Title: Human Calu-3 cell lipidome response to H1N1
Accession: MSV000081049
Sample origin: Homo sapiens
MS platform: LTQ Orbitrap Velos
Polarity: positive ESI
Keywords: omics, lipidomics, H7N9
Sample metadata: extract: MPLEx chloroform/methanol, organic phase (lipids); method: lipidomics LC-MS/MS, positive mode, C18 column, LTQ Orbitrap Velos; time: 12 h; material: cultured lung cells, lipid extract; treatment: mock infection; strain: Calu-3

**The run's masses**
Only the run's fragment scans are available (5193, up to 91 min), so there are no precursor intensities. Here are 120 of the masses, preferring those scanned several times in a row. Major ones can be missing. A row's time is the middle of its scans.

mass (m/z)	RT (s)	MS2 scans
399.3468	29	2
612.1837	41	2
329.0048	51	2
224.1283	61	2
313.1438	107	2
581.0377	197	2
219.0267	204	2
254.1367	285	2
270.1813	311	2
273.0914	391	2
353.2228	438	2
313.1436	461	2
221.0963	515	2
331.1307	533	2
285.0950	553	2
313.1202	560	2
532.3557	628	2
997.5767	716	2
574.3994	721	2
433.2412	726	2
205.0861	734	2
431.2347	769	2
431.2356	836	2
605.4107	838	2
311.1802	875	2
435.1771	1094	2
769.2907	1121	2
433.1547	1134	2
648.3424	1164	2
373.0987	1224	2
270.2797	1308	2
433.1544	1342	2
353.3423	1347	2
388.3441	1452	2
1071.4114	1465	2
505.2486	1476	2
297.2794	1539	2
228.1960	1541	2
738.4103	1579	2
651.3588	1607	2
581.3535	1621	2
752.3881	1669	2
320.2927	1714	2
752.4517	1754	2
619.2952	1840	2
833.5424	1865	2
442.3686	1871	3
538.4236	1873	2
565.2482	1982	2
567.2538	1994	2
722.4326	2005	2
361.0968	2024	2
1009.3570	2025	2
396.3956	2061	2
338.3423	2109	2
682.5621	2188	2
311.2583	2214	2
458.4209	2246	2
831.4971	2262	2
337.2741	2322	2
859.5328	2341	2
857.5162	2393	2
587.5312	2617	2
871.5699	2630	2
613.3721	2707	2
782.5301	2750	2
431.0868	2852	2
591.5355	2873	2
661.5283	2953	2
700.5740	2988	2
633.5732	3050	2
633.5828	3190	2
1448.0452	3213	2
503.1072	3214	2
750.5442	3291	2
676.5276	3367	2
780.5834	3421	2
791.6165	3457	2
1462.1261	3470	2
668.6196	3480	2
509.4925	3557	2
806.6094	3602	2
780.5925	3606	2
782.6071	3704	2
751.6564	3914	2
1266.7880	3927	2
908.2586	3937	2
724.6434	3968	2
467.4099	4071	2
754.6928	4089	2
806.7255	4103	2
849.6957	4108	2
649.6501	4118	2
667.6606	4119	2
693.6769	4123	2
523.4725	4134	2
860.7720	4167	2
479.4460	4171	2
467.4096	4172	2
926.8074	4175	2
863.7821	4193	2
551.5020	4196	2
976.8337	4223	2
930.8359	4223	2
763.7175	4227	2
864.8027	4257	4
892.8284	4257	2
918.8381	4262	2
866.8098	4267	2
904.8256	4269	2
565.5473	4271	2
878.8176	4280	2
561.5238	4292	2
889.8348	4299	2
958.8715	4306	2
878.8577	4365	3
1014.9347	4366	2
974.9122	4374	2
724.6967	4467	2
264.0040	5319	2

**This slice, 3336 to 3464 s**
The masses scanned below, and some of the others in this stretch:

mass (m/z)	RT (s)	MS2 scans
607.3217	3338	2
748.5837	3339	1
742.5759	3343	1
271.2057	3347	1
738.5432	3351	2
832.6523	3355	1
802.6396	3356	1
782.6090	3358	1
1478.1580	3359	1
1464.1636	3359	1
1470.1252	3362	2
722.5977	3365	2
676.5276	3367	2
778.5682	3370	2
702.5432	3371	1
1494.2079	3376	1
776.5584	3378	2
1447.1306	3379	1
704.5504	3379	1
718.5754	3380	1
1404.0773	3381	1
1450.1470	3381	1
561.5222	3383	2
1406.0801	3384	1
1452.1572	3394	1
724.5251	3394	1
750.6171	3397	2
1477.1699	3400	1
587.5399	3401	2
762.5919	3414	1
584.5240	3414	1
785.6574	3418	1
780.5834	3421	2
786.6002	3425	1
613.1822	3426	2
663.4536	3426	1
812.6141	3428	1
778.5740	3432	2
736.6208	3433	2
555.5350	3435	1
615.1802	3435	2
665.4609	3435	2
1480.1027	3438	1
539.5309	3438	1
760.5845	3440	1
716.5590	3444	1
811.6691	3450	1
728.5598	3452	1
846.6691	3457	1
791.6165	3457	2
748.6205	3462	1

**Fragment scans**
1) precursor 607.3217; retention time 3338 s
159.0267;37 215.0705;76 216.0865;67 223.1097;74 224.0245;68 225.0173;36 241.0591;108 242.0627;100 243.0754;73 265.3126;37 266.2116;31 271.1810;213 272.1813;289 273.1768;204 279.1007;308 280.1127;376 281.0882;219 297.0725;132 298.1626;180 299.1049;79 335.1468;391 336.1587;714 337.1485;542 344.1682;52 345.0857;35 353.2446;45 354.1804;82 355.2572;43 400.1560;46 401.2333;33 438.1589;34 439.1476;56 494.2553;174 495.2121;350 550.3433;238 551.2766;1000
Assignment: Tentative composition C33H51O6P2+. What was isolated is the M+2 isotope of that ion.

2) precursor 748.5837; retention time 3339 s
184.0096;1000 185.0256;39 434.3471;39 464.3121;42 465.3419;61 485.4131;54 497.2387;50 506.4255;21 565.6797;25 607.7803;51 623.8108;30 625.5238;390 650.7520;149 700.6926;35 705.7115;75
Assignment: Tentative composition C41H83NO8P+. This scan alone may not settle the call.

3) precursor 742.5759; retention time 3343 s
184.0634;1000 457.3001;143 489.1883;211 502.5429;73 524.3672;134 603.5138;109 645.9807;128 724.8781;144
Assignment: Tentative composition C40H82NNaO7P+. This scan alone may not settle the call. (p = 0.59)

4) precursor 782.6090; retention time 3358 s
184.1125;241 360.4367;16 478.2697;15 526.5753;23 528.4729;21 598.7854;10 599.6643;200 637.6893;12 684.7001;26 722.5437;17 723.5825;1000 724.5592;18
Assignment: Tentative composition C45H85NO7P+. This scan alone may not settle the call. Much of the strong signal is not assigned to this ion.

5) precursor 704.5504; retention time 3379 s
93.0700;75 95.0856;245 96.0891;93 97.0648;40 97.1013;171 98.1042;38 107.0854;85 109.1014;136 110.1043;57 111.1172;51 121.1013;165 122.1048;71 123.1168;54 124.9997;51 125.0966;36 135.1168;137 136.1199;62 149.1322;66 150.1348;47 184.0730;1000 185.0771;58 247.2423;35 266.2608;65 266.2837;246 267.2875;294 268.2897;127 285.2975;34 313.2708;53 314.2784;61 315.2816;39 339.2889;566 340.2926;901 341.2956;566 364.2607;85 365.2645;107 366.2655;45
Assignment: Likely the lipid PE O-34:2 (C39H76NO7P, [M+H]+). What was isolated is the M+2 isotope of that ion. (p = 0.77)

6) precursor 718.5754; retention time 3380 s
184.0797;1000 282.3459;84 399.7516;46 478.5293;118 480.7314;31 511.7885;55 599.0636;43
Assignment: Tentative composition C40H81NO7P+. This scan alone may not settle the call. Much of the strong signal is not assigned to this ion.

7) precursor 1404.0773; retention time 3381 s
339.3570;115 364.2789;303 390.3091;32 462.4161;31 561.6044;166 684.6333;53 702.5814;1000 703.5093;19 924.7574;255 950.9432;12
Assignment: Ion formula C78H153N2O14P2+; adduct and structure open. Another ion of the same compound would help confirm this. Much of the strong signal is not assigned to this ion.

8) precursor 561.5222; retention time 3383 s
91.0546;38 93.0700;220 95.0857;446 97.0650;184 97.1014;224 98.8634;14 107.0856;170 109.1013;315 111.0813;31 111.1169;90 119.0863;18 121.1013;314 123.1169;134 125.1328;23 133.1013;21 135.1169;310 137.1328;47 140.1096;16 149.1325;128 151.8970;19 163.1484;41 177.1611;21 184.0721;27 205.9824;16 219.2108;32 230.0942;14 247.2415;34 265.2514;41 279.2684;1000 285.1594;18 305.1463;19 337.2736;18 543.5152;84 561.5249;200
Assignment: Ion C37H69O3+, likely [M+H]+ of C37H68O3; structure open. (p = 0.82).
Peak formulas, by exact mass: 561.5249 = C37H69O3+ (precursor); 543.5152 = C37H67O2+ loss of H2O; 279.2684 = C19H35O+; 265.2514 = C18H33O+; 163.1484 = C12H19+; 149.1325 = C11H17+; 137.1328 = C10H17+; 135.1169 = C10H15+; 123.1169 = C9H15+; 121.1013 = C9H13+; 111.1169 = C8H15+; 109.1013 = C8H13+; 107.0856 = C8H11+; 97.1014 = C7H13+; 97.0650 = C6H9O+; 95.0857 = C7H11+; 93.0700 = C7H9+

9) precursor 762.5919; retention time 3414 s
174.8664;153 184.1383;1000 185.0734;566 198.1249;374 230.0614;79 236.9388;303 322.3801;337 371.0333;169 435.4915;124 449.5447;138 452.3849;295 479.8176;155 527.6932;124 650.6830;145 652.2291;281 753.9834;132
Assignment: Tentative composition C42H83NO8P+. What was isolated is the M+2 isotope of that ion. (p = 0.54)

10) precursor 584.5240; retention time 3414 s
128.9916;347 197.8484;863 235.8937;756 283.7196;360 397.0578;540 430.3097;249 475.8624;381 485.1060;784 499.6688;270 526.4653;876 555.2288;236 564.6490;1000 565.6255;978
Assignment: Tentative composition C35H70NO5+. This scan alone may not settle the call.

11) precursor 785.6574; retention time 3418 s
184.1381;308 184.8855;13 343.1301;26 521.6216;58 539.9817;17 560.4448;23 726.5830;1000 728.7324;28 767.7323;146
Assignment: A weak lead: SM 40:2;O2, C45H89N2O6P, [M+H]+. This scan alone may not settle the call. (p = 0.52).
Peak formulas, by exact mass: 726.5830 = C42H81NO6P+ loss of C3H9N

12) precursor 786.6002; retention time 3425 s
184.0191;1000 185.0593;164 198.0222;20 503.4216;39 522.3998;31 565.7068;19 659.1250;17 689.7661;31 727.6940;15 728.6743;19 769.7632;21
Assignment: Tentative composition C44H85NO8P+. Much of the strong signal is not assigned to this ion.

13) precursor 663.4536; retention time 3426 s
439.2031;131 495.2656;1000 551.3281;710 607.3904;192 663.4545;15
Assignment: [M+H]+ of C42H63O4P, probably Tris(2,4-di-tert-butylphenyl)phosphate, CC(C)(C)c1ccc(OP(=O)(Oc2ccc(C(C)(C)C)cc2C(C)(C)C)Oc2ccc(C(C)(C)C)cc2C(C)(C)C)c(C(C)(C)C)c1. (p = 0.80). Likely class: Organic phosphoric acids and derivatives.
Peak formulas, by exact mass: 663.4545 = C42H64O4P+ (precursor); 607.3904 = C38H56O4P+ loss of C4H8; 551.3281 = C34H48O4P+; 495.2656 = C30H40O4P+; 439.2031 = C26H32O4P+
Structure candidates for C42H63O4P [M+H]+, most likely first: Tris(2,4-di-tert-butylphenyl)phosphate, CC(C)(C)c1ccc(OP(=O)(Oc2ccc(C(C)(C)C)cc2C(C)(C)C)Oc2ccc(C(C)(C)C)cc2C(C)(C)C)c(C(C)(C)C)c1, p=0.80; tris(3,5-ditert-butylphenyl) phosphate, CC(C)(C)c1cc(OP(=O)(Oc2cc(C(C)(C)C)cc(C(C)(C)C)c2)Oc2cc(C(C)(C)C)cc(C(C)(C)C)c2)cc(C(C)(C)C)c1, p=0.04; none of these, p=0.16

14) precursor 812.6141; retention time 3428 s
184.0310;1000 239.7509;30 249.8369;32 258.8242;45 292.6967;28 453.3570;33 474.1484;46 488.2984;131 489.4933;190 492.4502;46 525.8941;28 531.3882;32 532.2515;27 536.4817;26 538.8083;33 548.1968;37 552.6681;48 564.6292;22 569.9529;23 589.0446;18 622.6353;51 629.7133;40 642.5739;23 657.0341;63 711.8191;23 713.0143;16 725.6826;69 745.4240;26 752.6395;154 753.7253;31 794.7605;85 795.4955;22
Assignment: A weak lead: PC 36:0, C44H88NO8P, [M+Na]+. (p = 0.56)

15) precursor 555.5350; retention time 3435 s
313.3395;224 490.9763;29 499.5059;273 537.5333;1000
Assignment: Ion formula C35H71O4+; adduct and structure open. This scan alone may not settle the call. Much of the strong signal is not assigned to this ion.

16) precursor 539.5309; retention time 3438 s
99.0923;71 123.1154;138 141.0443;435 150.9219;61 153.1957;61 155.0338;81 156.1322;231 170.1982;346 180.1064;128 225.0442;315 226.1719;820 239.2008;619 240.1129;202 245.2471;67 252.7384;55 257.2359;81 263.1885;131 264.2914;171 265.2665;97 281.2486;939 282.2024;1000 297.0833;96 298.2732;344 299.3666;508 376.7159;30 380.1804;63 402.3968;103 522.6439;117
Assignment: By mass alone: 141.0443 C9H5N2+, 99.0923 C5H11N2+.

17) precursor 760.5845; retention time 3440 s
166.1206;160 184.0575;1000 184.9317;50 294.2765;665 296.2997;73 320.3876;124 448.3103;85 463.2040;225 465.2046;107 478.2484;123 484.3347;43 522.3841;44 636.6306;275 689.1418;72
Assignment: Ion formula C42H83NO8P+; adduct and structure open.

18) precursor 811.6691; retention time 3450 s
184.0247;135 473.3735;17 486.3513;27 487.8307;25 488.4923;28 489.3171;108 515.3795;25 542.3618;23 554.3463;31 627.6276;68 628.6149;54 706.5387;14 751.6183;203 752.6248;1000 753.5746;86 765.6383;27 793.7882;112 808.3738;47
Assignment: Tentative composition C47H92N2O6P+. This scan alone may not settle the call.

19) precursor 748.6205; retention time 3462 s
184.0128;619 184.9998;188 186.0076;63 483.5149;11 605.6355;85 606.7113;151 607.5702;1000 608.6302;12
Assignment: Tentative composition C42H87NO7P+. This scan alone may not settle the call.

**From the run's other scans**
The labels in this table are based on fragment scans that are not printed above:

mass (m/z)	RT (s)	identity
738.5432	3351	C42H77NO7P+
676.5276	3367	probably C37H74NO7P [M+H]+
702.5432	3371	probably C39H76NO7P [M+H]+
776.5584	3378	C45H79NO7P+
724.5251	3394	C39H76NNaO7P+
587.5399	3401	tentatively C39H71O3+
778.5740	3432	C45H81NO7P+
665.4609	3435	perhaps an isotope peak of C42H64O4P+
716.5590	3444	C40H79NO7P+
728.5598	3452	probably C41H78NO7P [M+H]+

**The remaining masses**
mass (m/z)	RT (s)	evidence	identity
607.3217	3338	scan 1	perhaps an isotope peak of C33H51O6P2+
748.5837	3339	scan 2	tentatively C41H83NO8P+
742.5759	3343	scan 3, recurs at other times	tentatively C40H82NNaO7P+ (perhaps background, or a peak's tail)
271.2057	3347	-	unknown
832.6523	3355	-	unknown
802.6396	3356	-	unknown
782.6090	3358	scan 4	tentatively C45H85NO7P+ (the spectrum may be mixed)
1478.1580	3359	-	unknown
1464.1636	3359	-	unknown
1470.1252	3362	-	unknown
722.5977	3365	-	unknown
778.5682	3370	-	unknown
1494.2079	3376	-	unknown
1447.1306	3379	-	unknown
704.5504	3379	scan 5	perhaps an isotope peak of C39H77NO7P+
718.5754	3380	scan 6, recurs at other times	tentatively C40H81NO7P+ (the spectrum may be mixed) (perhaps background, or a peak's tail)
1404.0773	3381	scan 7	probably C78H153N2O14P2+ (the spectrum may be mixed)
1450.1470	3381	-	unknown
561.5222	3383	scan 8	probably C37H68O3 [M+H]+
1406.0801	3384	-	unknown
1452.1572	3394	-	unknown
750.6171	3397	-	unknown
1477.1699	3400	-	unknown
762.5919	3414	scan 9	perhaps an isotope peak of C42H83NO8P+
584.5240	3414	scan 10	tentatively C35H70NO5+
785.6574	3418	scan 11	tentatively SM 40:2;O2, C45H89N2O6P [M+H]+
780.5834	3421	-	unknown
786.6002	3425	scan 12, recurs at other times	tentatively C44H85NO8P+ (the spectrum may be mixed) (perhaps background, or a peak's tail)
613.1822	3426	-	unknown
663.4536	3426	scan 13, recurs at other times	likely Tris(2,4-di-tert-butylphenyl)phosphate, C42H63O4P [M+H]+, usually a lab contaminant (perhaps background, or a peak's tail)
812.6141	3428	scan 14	tentatively PC 36:0, C44H88NO8P [M+Na]+
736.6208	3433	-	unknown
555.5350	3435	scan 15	probably C35H71O4+ (the spectrum may be mixed)
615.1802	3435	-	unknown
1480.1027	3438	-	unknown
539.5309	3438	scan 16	unknown
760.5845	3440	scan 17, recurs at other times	probably C42H83NO8P+ (perhaps background, or a peak's tail)
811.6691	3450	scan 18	tentatively C47H92N2O6P+
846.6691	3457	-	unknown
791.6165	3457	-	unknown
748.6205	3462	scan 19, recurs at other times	tentatively C42H87NO7P+ (perhaps background, or a peak's tail)